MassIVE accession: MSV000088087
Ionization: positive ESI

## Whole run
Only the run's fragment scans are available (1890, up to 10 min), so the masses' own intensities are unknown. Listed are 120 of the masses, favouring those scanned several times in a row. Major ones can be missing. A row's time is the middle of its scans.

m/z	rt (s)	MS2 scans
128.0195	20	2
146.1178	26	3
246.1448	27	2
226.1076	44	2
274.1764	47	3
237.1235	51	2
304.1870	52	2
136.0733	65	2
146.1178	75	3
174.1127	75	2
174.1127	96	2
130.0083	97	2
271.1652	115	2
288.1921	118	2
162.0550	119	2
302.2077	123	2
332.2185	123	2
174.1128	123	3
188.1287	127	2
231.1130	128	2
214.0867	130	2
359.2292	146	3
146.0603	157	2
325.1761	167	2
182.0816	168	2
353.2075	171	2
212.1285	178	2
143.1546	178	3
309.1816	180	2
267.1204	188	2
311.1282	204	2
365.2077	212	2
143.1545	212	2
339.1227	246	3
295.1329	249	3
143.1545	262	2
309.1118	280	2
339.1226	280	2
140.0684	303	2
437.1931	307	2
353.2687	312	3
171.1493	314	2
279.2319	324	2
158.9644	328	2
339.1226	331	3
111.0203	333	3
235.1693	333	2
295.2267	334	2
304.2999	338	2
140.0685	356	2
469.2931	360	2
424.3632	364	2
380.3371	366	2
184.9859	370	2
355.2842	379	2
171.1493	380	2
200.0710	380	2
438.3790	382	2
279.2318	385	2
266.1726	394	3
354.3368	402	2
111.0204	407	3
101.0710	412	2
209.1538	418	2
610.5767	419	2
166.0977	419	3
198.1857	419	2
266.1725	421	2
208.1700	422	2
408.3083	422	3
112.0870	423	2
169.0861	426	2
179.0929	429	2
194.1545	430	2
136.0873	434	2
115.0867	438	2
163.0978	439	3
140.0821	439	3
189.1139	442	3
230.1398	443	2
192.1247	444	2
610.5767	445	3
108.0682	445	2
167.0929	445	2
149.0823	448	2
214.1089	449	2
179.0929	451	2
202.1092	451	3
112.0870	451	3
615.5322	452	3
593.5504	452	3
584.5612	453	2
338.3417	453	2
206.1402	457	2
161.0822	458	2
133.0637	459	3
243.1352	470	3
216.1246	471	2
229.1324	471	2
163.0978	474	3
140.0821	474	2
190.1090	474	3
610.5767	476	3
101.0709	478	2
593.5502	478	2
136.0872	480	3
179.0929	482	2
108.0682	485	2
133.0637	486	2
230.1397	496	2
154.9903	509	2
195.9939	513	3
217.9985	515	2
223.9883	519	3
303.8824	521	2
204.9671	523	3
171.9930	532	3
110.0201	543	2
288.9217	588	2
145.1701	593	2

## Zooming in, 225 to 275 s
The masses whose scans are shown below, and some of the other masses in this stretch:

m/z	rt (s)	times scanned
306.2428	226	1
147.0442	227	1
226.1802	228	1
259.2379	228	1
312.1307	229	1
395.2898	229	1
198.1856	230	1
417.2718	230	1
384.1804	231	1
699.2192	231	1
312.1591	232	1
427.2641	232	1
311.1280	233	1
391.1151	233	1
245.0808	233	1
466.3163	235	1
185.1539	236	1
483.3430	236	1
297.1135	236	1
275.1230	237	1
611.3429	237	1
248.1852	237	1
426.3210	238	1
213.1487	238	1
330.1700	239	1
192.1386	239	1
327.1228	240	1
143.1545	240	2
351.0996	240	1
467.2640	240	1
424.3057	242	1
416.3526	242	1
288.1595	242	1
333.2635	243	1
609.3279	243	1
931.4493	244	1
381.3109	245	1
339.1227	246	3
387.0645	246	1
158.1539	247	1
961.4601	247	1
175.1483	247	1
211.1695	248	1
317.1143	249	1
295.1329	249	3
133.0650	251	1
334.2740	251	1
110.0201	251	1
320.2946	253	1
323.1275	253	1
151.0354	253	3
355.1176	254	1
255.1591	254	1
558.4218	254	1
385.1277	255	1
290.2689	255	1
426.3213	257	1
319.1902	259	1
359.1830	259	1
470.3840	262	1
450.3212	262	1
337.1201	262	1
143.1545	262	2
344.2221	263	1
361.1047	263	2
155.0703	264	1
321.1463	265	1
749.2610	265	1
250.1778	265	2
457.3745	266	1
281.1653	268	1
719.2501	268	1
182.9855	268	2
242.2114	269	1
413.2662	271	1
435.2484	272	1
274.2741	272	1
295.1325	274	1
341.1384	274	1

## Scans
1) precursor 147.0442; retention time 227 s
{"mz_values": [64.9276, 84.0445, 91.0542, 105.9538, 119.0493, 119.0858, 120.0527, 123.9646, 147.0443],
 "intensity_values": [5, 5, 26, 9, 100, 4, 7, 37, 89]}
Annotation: Composition C9H7O2+; not identified further.
Peak assignments: 147.0443 precursor; 119.0493 C8H7O+ (loss of CO); 91.0542 C7H7+ (loss of C2O2)

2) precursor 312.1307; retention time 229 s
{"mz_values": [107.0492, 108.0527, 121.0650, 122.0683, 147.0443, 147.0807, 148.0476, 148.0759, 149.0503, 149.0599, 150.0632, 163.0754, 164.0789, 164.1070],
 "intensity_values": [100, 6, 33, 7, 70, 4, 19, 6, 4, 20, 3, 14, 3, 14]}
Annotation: Ion C19H19O4+, likely [M+H]+ of C19H18O4; structure open. The selected precursor is its M+1 isotope peak.

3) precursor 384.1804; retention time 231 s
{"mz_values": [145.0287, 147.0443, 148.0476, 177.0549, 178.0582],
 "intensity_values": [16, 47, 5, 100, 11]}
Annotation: Composition C22H26NO5+; not identified further.
Peak assignments: 177.0549 C10H9O3+; 147.0443 C9H7O2+; 145.0287 C9H5O2+

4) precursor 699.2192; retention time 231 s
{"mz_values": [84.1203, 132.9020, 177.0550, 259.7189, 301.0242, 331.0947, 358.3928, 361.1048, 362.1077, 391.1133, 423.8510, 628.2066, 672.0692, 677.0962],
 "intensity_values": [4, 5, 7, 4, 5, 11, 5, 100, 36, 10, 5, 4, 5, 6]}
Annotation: [2M+Na]+ of C20H18O5, probably Demethoxycurcumin, COc1cc(C=CC(=O)CC(=O)C=Cc2ccc(O)cc2)ccc1O. This ion alone may not settle the call.
Peak assignments: 361.1048 C20H18NaO5+; 331.0947 C19H16NaO4+; 177.0550 C10H9O3+ feruloyl acylium

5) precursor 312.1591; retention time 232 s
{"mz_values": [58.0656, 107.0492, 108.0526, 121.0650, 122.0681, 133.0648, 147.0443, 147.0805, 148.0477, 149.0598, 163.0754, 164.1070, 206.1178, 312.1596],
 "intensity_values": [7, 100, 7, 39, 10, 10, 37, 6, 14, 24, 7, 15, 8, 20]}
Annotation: Composition C19H22NO3+; not identified further.
Peak assignments: 312.1596 precursor; 206.1178 C12H16NO2+; 164.1070 C10H14NO+; 163.0754 C10H11O2+; 149.0598 C9H9O2+; 147.0805 C10H11O+; 147.0443 C9H7O2+; 133.0648 C9H9O+; 121.0650 C8H9O+; 107.0492 C7H7O+; 58.0656 C3H8N+

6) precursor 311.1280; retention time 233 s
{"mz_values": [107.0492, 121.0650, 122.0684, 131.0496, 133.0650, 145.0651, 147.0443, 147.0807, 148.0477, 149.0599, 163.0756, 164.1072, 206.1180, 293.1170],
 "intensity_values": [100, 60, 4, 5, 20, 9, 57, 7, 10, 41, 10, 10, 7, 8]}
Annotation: Composition C19H19O4+; not identified further. Class: Diarylheptanoids.
Peak assignments: 293.1170 C19H17O3+ (loss of H2O); 163.0756 C10H11O2+; 149.0599 C9H9O2+; 147.0807 C10H11O+; 147.0443 C9H7O2+; 145.0651 C10H9O+; 133.0650 C9H9O+; 131.0496 C9H7O+; 121.0650 C8H9O+; 107.0492 C7H7O+

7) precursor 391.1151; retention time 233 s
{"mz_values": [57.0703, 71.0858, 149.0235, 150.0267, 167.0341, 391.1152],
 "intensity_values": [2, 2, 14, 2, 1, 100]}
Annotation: Ion C21H20NaO6+, likely [M+Na]+ of C21H20O6; structure open.
Peak assignments: 391.1152 precursor; 167.0341 C8H7O4+; 149.0235 C8H5O3+; 71.0858 C5H11+; 57.0703 C4H9+
Ranked candidates for C21H20O6 [M+Na]+: curcumin, COc1cc(C=CC(=O)CC(=O)C=Cc2ccc(O)c(OC)c2)ccc1O 0.18; something else 0.82

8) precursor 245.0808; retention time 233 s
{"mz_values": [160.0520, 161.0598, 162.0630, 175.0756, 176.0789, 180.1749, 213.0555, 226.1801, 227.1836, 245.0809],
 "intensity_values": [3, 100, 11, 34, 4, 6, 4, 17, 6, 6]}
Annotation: Composition C14H13O4+; not identified further.
Peak assignments: 245.0809 precursor; 213.0555 C13H9O3+ (loss of CH4O); 175.0756 C11H11O2+ (loss of C3H2O2); 161.0598 C10H9O2+ (loss of C4H4O2)
Ranked candidates: COc1cc(C=CC2CC(O)=CC(=O)O2)ccc1O as [M+H-H2O]+ 0.07; COc1ccc(C=Cc2cc(=O)cc(O)o2)cc1 as [M+H]+ (in silico) 0.04; something else 0.89

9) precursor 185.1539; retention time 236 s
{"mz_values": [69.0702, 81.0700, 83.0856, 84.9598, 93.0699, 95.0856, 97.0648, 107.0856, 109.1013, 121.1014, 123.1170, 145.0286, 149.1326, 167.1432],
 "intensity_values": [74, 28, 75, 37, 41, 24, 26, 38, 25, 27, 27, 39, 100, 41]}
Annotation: Composition C11H21O2+; not identified further.
Peak assignments: 167.1432 C11H19O+ (loss of H2O); 149.1326 C11H17+ (loss of 2 H2O); 123.1170 C9H15+ (loss of C2H6O2); 121.1014 C9H13+; 109.1013 C8H13+ (loss of C3H8O2); 107.0856 C8H11+; 97.0648 C6H9O+ (loss of C5H12O); 95.0856 C7H11+ (loss of C4H10O2); 93.0699 C7H9+; 83.0856 C6H11+; 81.0700 C6H9+; 69.0702 C5H9+

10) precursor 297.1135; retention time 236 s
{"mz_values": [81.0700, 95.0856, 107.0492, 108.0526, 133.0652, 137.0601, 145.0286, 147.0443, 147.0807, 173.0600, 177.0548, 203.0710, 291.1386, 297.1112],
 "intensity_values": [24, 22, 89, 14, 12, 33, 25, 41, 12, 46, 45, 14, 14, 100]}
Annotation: Fragments with one fitting formula: 137.0601 C8H9O2+, 107.0492 C7H7O+, 95.0856 C7H11+, 81.0700 C6H9+. No confident formula. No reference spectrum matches.

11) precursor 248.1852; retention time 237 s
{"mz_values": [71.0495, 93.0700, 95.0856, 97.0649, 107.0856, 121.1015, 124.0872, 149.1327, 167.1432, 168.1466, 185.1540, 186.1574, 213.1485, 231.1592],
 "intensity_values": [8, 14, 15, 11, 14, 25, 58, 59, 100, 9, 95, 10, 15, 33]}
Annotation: Ion C12H26NO4+, likely [M+NH4]+ of C12H22O4; structure open.
Peak assignments: 231.1592 C12H23O4+ (loss of NH3); 213.1485 C12H21O3+ (loss of H2O + NH3); 185.1540 C11H21O2+ (loss of CH5NO2); 167.1432 C11H19O+; 149.1327 C11H17+; 121.1015 C9H13+; 107.0856 C8H11+; 97.0649 C6H9O+; 95.0856 C7H11+; 93.0700 C7H9+; 71.0495 C4H7O+

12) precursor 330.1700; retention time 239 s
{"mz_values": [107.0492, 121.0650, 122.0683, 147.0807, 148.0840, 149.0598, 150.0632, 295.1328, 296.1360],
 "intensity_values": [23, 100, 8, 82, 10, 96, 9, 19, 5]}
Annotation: Composition C19H24NO4+; not identified further.
Peak assignments: 295.1328 C19H19O3+ (loss of H2O + NH3); 149.0598 C9H9O2+; 147.0807 C10H11O+; 121.0650 C8H9O+; 107.0492 C7H7O+

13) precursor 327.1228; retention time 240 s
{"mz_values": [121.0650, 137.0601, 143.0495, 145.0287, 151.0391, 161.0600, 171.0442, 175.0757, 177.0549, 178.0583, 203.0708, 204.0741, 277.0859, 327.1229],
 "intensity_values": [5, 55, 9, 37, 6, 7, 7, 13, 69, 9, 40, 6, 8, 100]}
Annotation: Composition C19H19O5+; not identified further. Class: Cinnamic acids and derivatives.
Peak assignments: 327.1229 precursor; 277.0859 C18H13O3+; 203.0708 C12H11O3+; 177.0549 C10H9O3+; 175.0757 C11H11O2+; 171.0442 C11H7O2+; 161.0600 C10H9O2+; 151.0391 C8H7O3+; 145.0287 C9H5O2+; 143.0495 C10H7O+; 137.0601 C8H9O2+; 121.0650 C8H9O+

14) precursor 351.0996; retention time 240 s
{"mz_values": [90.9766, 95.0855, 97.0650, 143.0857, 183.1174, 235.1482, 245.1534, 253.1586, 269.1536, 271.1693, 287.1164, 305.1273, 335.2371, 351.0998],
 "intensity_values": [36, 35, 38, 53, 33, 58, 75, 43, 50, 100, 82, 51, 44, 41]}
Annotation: Fragments with one fitting formula: 143.0857 C11H11+, 97.0650 C6H9O+, 95.0855 C7H11+. No confident formula. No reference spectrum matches.

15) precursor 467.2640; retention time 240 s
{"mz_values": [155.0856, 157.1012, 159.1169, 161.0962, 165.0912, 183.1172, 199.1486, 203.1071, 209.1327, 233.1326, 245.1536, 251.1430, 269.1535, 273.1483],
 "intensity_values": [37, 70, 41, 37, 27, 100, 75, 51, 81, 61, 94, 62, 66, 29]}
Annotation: Ion C25H39O8+, likely [M+H]+ of C25H38O8; structure open.
Peak assignments: 273.1483 C17H21O3+; 251.1430 C18H19O+; 245.1536 C16H21O2+; 233.1326 C18H17+; 209.1327 C16H17+; 203.1071 C13H15O2+; 199.1486 C15H19+; 183.1172 C14H15+; 165.0912 C10H13O2+; 161.0962 C11H13O+; 159.1169 C12H15+; 157.1012 C12H13+; 155.0856 C12H11+

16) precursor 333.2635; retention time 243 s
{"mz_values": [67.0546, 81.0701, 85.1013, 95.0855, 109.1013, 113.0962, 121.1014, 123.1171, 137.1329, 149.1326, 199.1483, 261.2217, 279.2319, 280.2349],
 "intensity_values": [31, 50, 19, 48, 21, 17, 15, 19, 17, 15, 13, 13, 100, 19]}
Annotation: Ion C18H37O5+, likely [M+H]+ of C18H36O5; structure open.
Peak assignments: 279.2319 C18H31O2+ (loss of 3 H2O); 261.2217 C18H29O+; 149.1326 C11H17+; 137.1329 C10H17+; 123.1171 C9H15+; 121.1014 C9H13+; 113.0962 C7H13O+; 109.1013 C8H13+; 95.0855 C7H11+; 85.1013 C6H13+; 81.0701 C6H9+; 67.0546 C5H7+
Ranked candidates for C18H36O5 [M+H]+: CCCCCC(O)C(O)CC(O)CCCCCCCCC(=O)O (in silico) 0.05; 9,10,13-trihydroxystearic acid, CCCCCC(O)CCC(O)C(O)CCCCCCCC(=O)O 0.04; 9,12,13-trihydroxyoctadecanoic acid, CCCCCC(O)C(O)CCC(O)CCCCCCCC(=O)O (in silico) 0.03; something else 0.88

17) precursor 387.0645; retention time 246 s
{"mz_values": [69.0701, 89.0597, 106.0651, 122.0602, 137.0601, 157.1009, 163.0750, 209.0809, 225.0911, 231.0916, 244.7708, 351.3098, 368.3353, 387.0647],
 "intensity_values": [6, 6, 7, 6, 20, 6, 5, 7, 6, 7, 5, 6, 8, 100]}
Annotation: Fragments with one fitting formula: 157.1009 C12H13+, 137.0601 C8H9O2+, 122.0602 C7H8NO+, 106.0651 C7H8N+, 89.0597 C4H9O2+, 69.0701 C5H9+. No confident formula. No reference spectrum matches.

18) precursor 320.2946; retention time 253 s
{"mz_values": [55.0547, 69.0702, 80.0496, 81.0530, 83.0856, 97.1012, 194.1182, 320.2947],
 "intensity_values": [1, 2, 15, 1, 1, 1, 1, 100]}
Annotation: Ion C21H38NO+, likely [M]+ of C21H38NO; structure open. Class: Pyridines and derivatives.
Peak assignments: 320.2947 precursor; 97.1012 C7H13+; 83.0856 C6H11+; 80.0496 C5H6N+; 69.0702 C5H9+; 55.0547 C4H7+
Ranked candidates for C21H38NO [M]+: 16-pyridin-1-ium-1-ylhexadecan-1-ol, OCCCCCCCCCCCCCCCC[n+]1ccccc1 0.16; something else 0.84

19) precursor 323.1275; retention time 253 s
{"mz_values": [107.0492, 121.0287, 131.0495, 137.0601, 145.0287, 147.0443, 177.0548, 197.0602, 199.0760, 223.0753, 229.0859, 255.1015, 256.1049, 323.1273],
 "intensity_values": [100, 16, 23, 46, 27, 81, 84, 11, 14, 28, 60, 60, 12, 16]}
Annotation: Ion C20H19O4+, likely [M+H]+ of C20H18O4; structure open.
Peak assignments: 323.1273 precursor; 255.1015 C16H15O3+ (loss of C4H4O); 229.0859 C14H13O3+ (loss of C6H6O); 223.0753 C15H11O2+; 199.0760 C13H11O2+; 197.0602 C13H9O2+; 177.0548 C10H9O3+; 147.0443 C9H7O2+; 145.0287 C9H5O2+; 137.0601 C8H9O2+; 131.0495 C9H7O+; 121.0287 C7H5O2+; 107.0492 C7H7O+
Ranked candidates for C20H18O4 [M+H]+: COc1cc(C=CC(=O)C=CC=Cc2ccc(O)cc2)ccc1O 0.41; COc1cc(C=CC=CC(=O)C=Cc2ccc(O)cc2)ccc1O 0.05; something else 0.54

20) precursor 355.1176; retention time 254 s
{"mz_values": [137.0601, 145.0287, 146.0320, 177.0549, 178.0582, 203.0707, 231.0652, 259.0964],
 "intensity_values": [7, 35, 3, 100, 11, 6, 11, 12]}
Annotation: Composition C20H19O6+; not identified further. Class: Cinnamic acids and derivatives.
Peak assignments: 259.0964 C15H15O4+ (loss of C5H4O2); 231.0652 C13H11O4+; 203.0707 C12H11O3+; 177.0549 C10H9O3+; 145.0287 C9H5O2+; 137.0601 C8H9O2+

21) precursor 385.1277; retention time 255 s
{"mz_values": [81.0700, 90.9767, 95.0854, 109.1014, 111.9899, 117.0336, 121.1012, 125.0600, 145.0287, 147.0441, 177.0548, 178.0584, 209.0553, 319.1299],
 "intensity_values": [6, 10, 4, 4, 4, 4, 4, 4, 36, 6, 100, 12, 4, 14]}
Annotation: Ion C21H21O7+, likely [M+H]+ of C21H20O7; structure open.
Peak assignments: 177.0548 C10H9O3+; 147.0441 C9H7O2+; 145.0287 C9H5O2+; 109.1014 C8H13+; 81.0700 C6H9+
Ranked candidates for C21H20O7 [M+H]+: Calebin A, COc1cc(C=CC(=O)COC(=O)C=Cc2ccc(O)c(OC)c2)ccc1O 0.29; something else 0.71

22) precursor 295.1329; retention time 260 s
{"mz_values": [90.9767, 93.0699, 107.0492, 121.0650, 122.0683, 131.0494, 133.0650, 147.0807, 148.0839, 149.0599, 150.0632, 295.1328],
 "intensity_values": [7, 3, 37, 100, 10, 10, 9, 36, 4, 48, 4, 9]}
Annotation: Composition C19H19O3+; not identified further.
Peak assignments: 295.1328 precursor; 149.0599 C9H9O2+; 147.0807 C10H11O+; 133.0650 C9H9O+; 131.0494 C9H7O+; 121.0650 C8H9O+; 107.0492 C7H7O+

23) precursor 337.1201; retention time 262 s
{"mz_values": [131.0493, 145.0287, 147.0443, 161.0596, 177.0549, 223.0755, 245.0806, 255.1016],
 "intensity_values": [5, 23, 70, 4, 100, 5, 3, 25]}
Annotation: Tentative formulas, best first: C18H22ClO4+, score 0.23. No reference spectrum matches.

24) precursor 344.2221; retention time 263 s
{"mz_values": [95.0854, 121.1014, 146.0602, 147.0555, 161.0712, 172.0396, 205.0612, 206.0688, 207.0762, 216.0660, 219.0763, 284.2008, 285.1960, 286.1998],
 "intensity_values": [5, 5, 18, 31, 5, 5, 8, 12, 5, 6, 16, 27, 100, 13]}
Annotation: Ion formula probably C21H30NO3+. This ion alone may not settle the call. Some main peaks are unassigned, so the spectrum may be mixed.

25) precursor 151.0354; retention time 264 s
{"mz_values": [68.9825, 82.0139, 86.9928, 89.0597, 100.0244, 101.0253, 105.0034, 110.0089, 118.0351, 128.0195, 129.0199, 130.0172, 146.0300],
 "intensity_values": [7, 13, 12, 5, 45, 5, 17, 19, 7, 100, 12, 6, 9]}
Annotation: Probably not a sample metabolite as such: magnesium adduct ion, MgC5H7N2O2+.

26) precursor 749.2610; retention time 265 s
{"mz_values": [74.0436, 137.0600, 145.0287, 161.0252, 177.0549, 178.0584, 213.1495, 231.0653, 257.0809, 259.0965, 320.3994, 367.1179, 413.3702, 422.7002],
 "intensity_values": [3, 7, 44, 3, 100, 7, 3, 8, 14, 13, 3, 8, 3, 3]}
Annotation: Ion formula probably C43H41O12+.
Peak assignments: 367.1179 C21H19O6+; 259.0965 C15H15O4+; 257.0809 C15H13O4+; 231.0653 C13H11O4+; 177.0549 C10H9O3+; 145.0287 C9H5O2+; 137.0600 C8H9O2+

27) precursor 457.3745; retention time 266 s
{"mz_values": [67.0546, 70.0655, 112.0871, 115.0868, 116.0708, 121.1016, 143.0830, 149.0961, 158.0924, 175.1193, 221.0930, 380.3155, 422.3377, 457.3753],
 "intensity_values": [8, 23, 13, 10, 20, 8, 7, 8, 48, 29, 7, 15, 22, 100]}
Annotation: Ion C24H49N4O4+, likely [M+H]+ of C24H48N4O4; structure open. Class: Carboxylic acids and derivatives.
Peak assignments: 457.3753 precursor; 422.3377 C24H44N3O3+ (loss of H2O + NH3); 380.3155 C23H42NO3+ (loss of CH7N3O); 221.0930 C11H13N2O3+; 175.1193 C6H15N4O2+; 158.0924 C6H12N3O2+; 149.0961 C10H13O+; 121.1016 C9H13+; 116.0708 C5H10NO2+; 115.0868 C5H11N2O+; 112.0871 C5H10N3+; 70.0655 C4H8N+; 67.0546 C5H7+
Ranked candidates for C24H48N4O4 [M+H]+: CCCCCCCCCCCCCCCC(O)CC(=O)NC(CCCNC(=N)N)C(=O)O (in silico) 0.08; CCCCCCC(O)CCCCCCCCCCC(=O)NC(CCCNC(=N)N)C(=O)O (in silico) 0.07; something else 0.85

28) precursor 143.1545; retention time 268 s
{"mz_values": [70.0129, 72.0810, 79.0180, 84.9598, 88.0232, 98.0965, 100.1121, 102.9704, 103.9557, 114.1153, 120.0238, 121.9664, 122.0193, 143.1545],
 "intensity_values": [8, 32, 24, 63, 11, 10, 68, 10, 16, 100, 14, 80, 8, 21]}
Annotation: Ion C8H19N2+, likely [M+H]+ of C8H18N2; structure open.
Peak assignments: 143.1545 precursor; 100.1121 C6H14N+ (loss of C2H5N); 98.0965 C6H12N+ (loss of C2H7N); 72.0810 C4H10N+ (loss of C4H9N)

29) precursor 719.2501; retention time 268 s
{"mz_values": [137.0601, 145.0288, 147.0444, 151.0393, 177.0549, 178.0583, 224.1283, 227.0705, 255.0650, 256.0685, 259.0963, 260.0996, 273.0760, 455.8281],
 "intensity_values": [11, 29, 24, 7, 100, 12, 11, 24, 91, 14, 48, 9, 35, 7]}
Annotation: Fragments with one fitting formula: 137.0601 C8H9O2+. Tentative formulas, best first: C30H43N2O18+, score 0.16. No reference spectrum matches.

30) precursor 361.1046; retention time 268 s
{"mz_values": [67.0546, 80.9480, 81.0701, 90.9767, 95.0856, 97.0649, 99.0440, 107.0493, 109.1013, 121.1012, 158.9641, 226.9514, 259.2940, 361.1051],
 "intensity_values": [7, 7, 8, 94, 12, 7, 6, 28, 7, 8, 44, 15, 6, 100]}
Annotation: Composition C20H18NaO5+; not identified further. This ion alone may not settle the call. Some main peaks are unassigned, so the spectrum may be mixed.

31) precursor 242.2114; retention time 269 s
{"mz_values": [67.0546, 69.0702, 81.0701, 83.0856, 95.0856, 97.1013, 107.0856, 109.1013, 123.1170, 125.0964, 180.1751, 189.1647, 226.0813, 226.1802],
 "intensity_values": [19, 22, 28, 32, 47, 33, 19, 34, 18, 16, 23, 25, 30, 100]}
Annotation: Composition C14H28NO2+; not identified further.
Peak assignments: 226.1802 C13H24NO2+ (loss of CH4); 189.1647 C14H21+ (loss of 2 H2O + NH3); 180.1751 C12H22N+ (loss of C2H6O2); 125.0964 C8H13O+; 123.1170 C9H15+; 109.1013 C8H13+; 107.0856 C8H11+; 97.1013 C7H13+; 95.0856 C7H11+; 83.0856 C6H11+; 81.0701 C6H9+; 69.0702 C5H9+; 67.0546 C5H7+

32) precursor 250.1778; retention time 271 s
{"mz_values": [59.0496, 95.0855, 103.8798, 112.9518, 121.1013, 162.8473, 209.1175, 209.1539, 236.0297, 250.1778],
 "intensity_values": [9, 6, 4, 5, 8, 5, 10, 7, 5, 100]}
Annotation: Composition C13H25NNaO2+; not identified further. Class: Fatty Acyls. This ion alone may not settle the call.
Peak assignments: 250.1778 precursor; 209.1539 C13H21O2+; 121.1013 C9H13+; 95.0855 C7H11+; 59.0496 C3H7O+

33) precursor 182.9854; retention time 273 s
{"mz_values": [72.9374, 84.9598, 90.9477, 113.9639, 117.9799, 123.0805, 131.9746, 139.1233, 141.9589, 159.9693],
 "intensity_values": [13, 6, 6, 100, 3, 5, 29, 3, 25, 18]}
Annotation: Likely inorganic or metal-containing ion.

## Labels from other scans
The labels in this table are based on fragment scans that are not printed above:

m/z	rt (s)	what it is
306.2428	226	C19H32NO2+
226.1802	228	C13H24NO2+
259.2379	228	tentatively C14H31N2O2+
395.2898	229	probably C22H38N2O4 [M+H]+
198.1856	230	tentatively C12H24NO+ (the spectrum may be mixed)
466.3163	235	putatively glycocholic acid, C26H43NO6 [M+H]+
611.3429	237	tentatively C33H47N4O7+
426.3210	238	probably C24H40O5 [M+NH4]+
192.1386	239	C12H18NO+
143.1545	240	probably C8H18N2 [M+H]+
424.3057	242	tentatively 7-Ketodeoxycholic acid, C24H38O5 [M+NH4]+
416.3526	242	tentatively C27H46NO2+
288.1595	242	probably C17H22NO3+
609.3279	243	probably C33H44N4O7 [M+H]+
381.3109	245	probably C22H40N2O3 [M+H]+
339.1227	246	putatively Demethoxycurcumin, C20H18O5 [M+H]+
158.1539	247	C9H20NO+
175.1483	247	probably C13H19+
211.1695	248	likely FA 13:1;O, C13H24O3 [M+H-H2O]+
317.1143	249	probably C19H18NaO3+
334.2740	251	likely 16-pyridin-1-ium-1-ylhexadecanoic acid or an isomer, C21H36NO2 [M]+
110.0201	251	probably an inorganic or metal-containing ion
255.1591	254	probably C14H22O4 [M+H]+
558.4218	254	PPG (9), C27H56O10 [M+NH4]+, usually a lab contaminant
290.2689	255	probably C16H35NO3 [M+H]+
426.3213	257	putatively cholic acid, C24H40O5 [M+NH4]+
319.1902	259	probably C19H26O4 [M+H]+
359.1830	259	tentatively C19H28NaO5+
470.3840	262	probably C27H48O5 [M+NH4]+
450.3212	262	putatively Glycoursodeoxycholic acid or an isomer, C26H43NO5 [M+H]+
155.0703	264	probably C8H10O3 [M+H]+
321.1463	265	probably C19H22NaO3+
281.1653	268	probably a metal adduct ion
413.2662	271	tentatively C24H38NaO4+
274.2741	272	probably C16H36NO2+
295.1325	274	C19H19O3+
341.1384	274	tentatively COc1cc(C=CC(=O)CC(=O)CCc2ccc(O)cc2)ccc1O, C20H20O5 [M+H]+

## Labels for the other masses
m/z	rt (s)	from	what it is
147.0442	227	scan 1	C9H7O2+
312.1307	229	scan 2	perhaps an isotope peak of C19H19O4+
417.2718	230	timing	probably [M+Na]+ of the molecule that gives 395.2898 (C22H38N2O4)
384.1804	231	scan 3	C22H26NO5+
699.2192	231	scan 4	likely Demethoxycurcumin, C20H18O5 [2M+Na]+
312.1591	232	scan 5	C19H22NO3+
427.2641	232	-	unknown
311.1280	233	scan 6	C19H19O4+
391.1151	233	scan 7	probably C21H20O6 [M+Na]+
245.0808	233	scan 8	C14H13O4+
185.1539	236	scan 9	C11H21O2+
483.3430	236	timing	probably [M+NH4]+ of the molecule that gives 466.3163 (putatively glycocholic acid)
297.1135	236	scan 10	unknown
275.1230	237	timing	probably [M+2Na-H]+ of the molecule that gives 248.1852 (C12H22O4)
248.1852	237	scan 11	probably C12H22O4 [M+NH4]+
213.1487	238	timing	probably [M+H-H2O]+ of the molecule that gives 248.1852 (C12H22O4)
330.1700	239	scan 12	C19H24NO4+
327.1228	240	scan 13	C19H19O5+
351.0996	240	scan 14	unknown
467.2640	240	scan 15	probably C25H38O8 [M+H]+
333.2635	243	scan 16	probably C18H36O5 [M+H]+
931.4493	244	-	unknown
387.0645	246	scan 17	unknown
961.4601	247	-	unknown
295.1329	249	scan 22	C19H19O3+
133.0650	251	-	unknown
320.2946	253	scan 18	probably C21H38NO [M]+
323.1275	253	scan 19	probably C20H18O4 [M+H]+
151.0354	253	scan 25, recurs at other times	probably a magnesium adduct ion (perhaps background, or a peak's tail)
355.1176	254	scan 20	C20H19O6+
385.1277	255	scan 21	probably C21H20O7 [M+H]+
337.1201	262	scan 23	unknown
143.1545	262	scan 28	probably C8H18N2 [M+H]+
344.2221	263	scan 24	tentatively C21H30NO3+ (the spectrum may be mixed)
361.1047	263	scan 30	probably C20H18NaO5+ (the spectrum may be mixed)
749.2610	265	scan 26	tentatively C43H41O12+
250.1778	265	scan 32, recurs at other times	probably C13H25NNaO2+ (perhaps background, or a peak's tail)
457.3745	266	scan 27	probably C24H48N4O4 [M+H]+
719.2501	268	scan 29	unknown
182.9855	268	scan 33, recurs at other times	probably an inorganic or metal-containing ion (perhaps background, or a peak's tail)
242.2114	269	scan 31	C14H28NO2+
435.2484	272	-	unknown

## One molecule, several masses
- At 229 s, 2 masses probably come from one molecule, C22H38N2O4: 395.2898 [M+H]+ and 417.2718 [M+Na]+.
- At 235 s, 2 masses probably come from one molecule, putatively glycocholic acid (C26H43NO6): 466.3163 [M+H]+ and 483.3430 [M+NH4]+.
- At 237 s, 3 masses probably come from one molecule, C12H22O4: 248.1852 [M+NH4]+, 213.1487 [M+H-H2O]+ and 275.1230 [M+2Na-H]+.